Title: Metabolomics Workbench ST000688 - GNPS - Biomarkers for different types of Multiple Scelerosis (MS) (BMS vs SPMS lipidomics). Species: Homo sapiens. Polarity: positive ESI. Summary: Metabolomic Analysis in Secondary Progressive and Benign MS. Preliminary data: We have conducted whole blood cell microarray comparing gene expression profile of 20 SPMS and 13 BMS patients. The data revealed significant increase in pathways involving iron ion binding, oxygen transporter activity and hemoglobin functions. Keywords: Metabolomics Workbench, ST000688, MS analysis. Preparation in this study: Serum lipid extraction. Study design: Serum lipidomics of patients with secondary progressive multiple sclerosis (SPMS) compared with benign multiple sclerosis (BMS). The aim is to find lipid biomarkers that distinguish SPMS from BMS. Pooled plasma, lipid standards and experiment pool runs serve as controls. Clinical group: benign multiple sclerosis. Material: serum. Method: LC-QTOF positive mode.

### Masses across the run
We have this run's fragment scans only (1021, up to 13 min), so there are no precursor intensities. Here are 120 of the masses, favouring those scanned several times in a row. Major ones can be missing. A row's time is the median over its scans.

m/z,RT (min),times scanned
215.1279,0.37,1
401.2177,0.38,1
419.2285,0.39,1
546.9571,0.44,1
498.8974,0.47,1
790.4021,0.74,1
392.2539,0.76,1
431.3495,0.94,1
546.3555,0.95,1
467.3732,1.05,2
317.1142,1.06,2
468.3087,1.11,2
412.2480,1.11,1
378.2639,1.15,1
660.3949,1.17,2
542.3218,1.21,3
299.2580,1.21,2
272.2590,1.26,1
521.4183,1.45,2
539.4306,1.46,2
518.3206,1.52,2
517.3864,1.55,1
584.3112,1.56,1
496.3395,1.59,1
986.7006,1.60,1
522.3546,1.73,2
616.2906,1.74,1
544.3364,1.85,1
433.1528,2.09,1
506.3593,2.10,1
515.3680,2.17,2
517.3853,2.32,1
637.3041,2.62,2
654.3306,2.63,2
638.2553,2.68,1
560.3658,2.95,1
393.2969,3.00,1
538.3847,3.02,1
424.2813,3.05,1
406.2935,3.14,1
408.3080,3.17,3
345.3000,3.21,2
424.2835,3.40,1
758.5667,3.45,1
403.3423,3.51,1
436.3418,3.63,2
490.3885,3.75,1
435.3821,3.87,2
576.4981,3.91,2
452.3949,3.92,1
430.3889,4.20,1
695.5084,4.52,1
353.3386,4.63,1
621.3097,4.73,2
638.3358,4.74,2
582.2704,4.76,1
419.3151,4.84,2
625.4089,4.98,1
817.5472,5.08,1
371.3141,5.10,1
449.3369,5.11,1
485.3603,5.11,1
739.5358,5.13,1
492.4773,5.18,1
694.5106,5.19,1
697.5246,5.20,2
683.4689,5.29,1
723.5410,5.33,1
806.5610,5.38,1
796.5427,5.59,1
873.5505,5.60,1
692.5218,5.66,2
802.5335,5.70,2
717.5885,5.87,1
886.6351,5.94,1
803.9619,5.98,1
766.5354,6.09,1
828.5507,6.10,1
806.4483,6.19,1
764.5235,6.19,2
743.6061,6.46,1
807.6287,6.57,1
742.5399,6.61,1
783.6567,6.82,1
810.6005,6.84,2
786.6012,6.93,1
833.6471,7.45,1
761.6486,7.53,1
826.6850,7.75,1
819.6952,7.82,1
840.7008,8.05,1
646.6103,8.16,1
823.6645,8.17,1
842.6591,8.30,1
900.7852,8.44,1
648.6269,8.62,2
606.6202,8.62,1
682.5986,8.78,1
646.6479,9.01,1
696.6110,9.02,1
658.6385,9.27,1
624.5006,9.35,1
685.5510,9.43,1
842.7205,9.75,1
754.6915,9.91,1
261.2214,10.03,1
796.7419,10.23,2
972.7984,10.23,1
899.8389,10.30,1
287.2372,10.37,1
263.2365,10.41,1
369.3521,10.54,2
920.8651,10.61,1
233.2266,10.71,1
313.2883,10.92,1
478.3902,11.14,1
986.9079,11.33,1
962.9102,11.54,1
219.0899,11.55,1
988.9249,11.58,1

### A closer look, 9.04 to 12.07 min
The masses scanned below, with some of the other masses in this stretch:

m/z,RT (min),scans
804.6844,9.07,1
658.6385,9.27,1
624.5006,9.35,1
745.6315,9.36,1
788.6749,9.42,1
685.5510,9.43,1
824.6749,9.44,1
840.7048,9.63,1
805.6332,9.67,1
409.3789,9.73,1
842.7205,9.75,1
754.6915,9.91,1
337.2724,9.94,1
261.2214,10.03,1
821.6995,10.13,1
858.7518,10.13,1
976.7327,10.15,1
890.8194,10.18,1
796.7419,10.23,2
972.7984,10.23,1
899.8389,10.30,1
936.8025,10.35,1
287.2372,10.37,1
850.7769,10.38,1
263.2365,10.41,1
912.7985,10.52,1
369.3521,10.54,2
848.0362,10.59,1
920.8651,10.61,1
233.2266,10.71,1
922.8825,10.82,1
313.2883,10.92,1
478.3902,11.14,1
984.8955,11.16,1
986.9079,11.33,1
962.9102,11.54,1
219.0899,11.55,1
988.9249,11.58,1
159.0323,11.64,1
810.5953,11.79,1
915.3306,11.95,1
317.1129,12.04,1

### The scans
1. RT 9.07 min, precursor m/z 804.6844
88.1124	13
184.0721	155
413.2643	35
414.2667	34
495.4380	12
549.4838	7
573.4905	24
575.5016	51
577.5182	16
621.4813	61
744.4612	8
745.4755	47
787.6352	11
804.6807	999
Level 3: PC O-38:0 | C46H94NO7P | [M+H]+. Only the total of carbons and double bonds is known.
Peak formulas, by exact mass: 804.6807 C46H95NO7P+ (precursor); 621.4813 C34H70O7P+; 495.4380 C31H59O4+; 413.2643 C19H42O7P+; 184.0721 C5H15NO4P+; 88.1124 C5H14N+

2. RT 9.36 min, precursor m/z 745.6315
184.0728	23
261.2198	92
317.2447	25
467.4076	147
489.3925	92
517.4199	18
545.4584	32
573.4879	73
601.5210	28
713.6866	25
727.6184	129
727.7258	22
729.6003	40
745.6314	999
Ion C47H85O6+, likely [M+H]+ of C47H84O6; structure open. Confidence 0.90. Likely class: Glycerolipids.
Peak formulas, by exact mass: 745.6314 C47H85O6+ (precursor); 729.6003 C46H81O6+ (loss of CH4); 727.6184 C47H83O5+ (loss of H2O); 601.5210 C39H69O4+; 573.4879 C37H65O4+; 545.4584 C35H61O4+; 517.4199 C33H57O4+; 489.3925 C31H53O4+; 467.4076 C29H55O4+; 317.2447 C21H33O2+; 261.2198 C18H29O+

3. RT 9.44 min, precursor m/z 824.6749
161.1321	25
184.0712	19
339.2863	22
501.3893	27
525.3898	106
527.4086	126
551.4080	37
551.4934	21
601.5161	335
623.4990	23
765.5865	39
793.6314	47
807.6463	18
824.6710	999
Best ion formula, uncertain: C52H90NO6+.
Peak formulas, by exact mass: 824.6710 C52H90NO6+ (precursor); 807.6463 C52H87O6+ (loss of NH3); 793.6314 C51H85O6+ (loss of CH5N); 623.4990 C41H67O4+; 601.5161 C39H69O4+; 551.4080 C36H55O4+; 527.4086 C34H55O4+; 525.3898 C34H53O4+; 501.3893 C32H53O4+; 339.2863 C21H39O3+; 161.1321 C12H17+

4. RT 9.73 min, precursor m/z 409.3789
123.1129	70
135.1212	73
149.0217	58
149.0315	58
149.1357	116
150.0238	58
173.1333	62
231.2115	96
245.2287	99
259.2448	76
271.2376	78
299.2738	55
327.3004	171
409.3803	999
Low-mass fragments fit 173.1333 C13H17+.

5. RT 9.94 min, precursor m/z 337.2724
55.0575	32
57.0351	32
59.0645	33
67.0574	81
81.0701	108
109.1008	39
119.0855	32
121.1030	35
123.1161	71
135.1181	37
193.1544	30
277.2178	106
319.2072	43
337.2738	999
A weak lead: MG 18:2, C21H38O4, [M+H-H2O]+.

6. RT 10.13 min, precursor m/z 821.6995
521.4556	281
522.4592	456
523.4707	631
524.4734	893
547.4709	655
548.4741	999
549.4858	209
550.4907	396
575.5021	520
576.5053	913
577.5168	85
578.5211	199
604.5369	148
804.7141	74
Best ion formula, uncertain: C54H93O5+. This ion alone may not settle the call. Confidence 0.54.
Peak formulas, by exact mass: 604.5369 C39H72O4+•; 577.5168 C37H69O4+; 576.5053 C37H68O4+•; 575.5021 C37H67O4+; 549.4858 C35H65O4+; 547.4709 C35H63O4+; 523.4707 C33H63O4+; 521.4556 C33H61O4+

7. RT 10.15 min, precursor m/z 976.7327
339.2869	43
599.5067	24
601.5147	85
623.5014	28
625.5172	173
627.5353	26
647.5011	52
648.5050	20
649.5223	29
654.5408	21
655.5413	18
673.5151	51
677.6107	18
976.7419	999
Best ion formula, uncertain: C57H103NO9P+. Confidence 0.62.
Peak formulas, by exact mass: 976.7419 C57H103NO9P+ (precursor); 673.5151 C38H74O7P+; 655.5413 C39H76O5P+; 647.5011 C36H72O7P+; 627.5353 C41H71O4+; 601.5147 C39H69O4+; 339.2869 C21H39O3+
Possible structures for C57H102NO9P [M+H]+ (probability): 15% CCC=CCC=CCC=CCC=CCCCCCCC(=O)OCC(COP(=O)(O)OCCNC(=O)CCCCCCCCCCCCC)OC(=O)CCCCC=CCCCCCCCCCCC; 10% CCC=CCC=CCC=CCC=CCCCCCCC(=O)OCC(COP(=O)(O)OCCNC(=O)CCCCCCCCCCCCC)OC(=O)CCCCCCCCCC=CCCCCCC; 4% CCC=CCC=CCC=CCC=CCCCCCCC(=O)OC(COC(=O)CCCCC=CCCCCCCCCCCC)COP(=O)(O)OCCNC(=O)CCCCCCCCCCCCC; 4% CCC=CCC=CCC=CCC=CCCCCCCC(=O)OC(COC(=O)CCCCCCCC=CCCCCCCCC)COP(=O)(O)OCCNC(=O)CCCCCCCCCCCCC; 3% CCC=CCC=CCC=CCC=CCCCCCCC(=O)OC(COC(=O)CCCCCCCCCC=CCCCCCC)COP(=O)(O)OCCNC(=O)CCCCCCCCCCCCC; 64% something else

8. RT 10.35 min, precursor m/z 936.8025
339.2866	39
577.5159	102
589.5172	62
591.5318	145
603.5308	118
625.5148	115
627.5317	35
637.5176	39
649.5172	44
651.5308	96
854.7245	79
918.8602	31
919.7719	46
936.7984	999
Ion formula C60H106NO6+; adduct and structure open. Confidence 0.97. Likely class: Glycerolipids.
Peak formulas, by exact mass: 936.7984 C60H106NO6+ (precursor); 919.7719 C60H103O6+ (loss of NH3); 854.7245 C54H96NO6+ (loss of C6H10); 651.5308 C43H71O4+; 649.5172 C43H69O4+; 637.5176 C42H69O4+; 627.5317 C41H71O4+; 625.5148 C41H69O4+; 603.5308 C39H71O4+; 591.5318 C38H71O4+; 589.5172 C38H69O4+; 577.5159 C37H69O4+; 339.2866 C21H39O3+

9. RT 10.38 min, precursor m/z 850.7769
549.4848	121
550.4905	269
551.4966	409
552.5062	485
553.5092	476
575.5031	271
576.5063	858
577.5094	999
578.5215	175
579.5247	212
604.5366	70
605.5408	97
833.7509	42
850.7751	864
Ion formula C53H102NO6+; adduct and structure open. Confidence 0.97. Likely class: Glycerolipids. The selected precursor is its M+2 isotope peak.

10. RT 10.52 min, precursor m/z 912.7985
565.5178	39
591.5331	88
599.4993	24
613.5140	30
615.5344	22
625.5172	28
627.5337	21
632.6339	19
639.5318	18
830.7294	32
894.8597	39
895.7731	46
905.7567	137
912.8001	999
Level 3: TG 55:5 | C58H102O6 | [M+NH4]+. Only the total of carbons and double bonds is known.
Peak formulas, by exact mass: 912.8001 C58H106NO6+ (precursor); 895.7731 C58H103O6+ (loss of NH3); 830.7294 C53H98O6+•; 639.5318 C42H71O4+; 632.6339 C42H82NO2+; 627.5337 C41H71O4+; 625.5172 C41H69O4+; 615.5344 C40H71O4+; 613.5140 C40H69O4+; 599.4993 C39H67O4+; 591.5331 C38H71O4+; 565.5178 C36H69O4+

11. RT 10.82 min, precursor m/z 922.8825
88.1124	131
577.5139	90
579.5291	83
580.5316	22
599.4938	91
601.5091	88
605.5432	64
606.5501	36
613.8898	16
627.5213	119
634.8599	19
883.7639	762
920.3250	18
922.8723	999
Best ion formula, uncertain: C58H116NO6+.

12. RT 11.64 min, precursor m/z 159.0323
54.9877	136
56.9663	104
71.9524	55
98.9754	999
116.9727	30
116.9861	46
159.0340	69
Likely inorganic or metal-containing ion. Confidence 0.80.

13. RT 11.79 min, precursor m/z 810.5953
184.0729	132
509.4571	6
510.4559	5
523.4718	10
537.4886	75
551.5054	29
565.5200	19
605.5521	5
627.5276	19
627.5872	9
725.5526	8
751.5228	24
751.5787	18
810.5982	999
Neutral losses: C3H9N to 751.5228. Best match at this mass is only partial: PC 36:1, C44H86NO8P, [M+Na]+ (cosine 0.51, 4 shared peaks).

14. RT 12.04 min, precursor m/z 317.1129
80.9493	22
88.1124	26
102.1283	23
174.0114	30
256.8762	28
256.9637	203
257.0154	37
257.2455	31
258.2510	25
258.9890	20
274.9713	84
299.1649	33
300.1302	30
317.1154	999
Low-mass fragments fit 102.1283 C6H16N+, 88.1124 C5H14N+.

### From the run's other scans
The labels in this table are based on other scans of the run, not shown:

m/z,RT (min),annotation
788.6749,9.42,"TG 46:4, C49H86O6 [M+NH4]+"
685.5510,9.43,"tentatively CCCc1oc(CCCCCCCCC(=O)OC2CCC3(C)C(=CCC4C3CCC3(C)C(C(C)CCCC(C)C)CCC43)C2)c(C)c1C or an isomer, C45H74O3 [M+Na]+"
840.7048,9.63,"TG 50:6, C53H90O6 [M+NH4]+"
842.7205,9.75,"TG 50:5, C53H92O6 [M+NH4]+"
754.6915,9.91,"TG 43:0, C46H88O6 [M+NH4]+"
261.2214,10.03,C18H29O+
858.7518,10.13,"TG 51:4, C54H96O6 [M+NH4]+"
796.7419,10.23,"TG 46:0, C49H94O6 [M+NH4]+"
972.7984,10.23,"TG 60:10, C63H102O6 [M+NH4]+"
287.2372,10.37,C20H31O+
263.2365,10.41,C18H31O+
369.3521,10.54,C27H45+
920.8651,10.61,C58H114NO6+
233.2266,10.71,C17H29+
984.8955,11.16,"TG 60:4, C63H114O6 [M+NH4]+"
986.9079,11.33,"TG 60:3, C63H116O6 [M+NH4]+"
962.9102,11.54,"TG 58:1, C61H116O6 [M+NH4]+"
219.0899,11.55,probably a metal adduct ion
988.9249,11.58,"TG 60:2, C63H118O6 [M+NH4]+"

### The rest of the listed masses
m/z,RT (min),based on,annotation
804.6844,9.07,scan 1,"PC O-38:0, C46H94NO7P [M+H]+"
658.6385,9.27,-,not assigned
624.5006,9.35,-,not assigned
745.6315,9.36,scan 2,probably C47H84O6 [M+H]+
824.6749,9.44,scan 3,tentatively C52H90NO6+
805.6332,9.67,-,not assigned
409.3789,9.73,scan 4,not assigned
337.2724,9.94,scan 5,"tentatively MG 18:2, C21H38O4 [M+H-H2O]+"
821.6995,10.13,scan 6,tentatively C54H93O5+
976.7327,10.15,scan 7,tentatively C57H103NO9P+
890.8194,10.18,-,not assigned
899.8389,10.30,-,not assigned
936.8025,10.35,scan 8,C60H106NO6+
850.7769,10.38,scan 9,perhaps an isotope peak of C53H102NO6+
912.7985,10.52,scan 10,"TG 55:5, C58H102O6 [M+NH4]+"
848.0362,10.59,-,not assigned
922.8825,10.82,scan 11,tentatively C58H116NO6+
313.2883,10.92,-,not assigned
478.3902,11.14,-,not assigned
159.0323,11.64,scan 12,probably an inorganic or metal-containing ion
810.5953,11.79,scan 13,not assigned
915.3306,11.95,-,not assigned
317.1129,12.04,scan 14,not assigned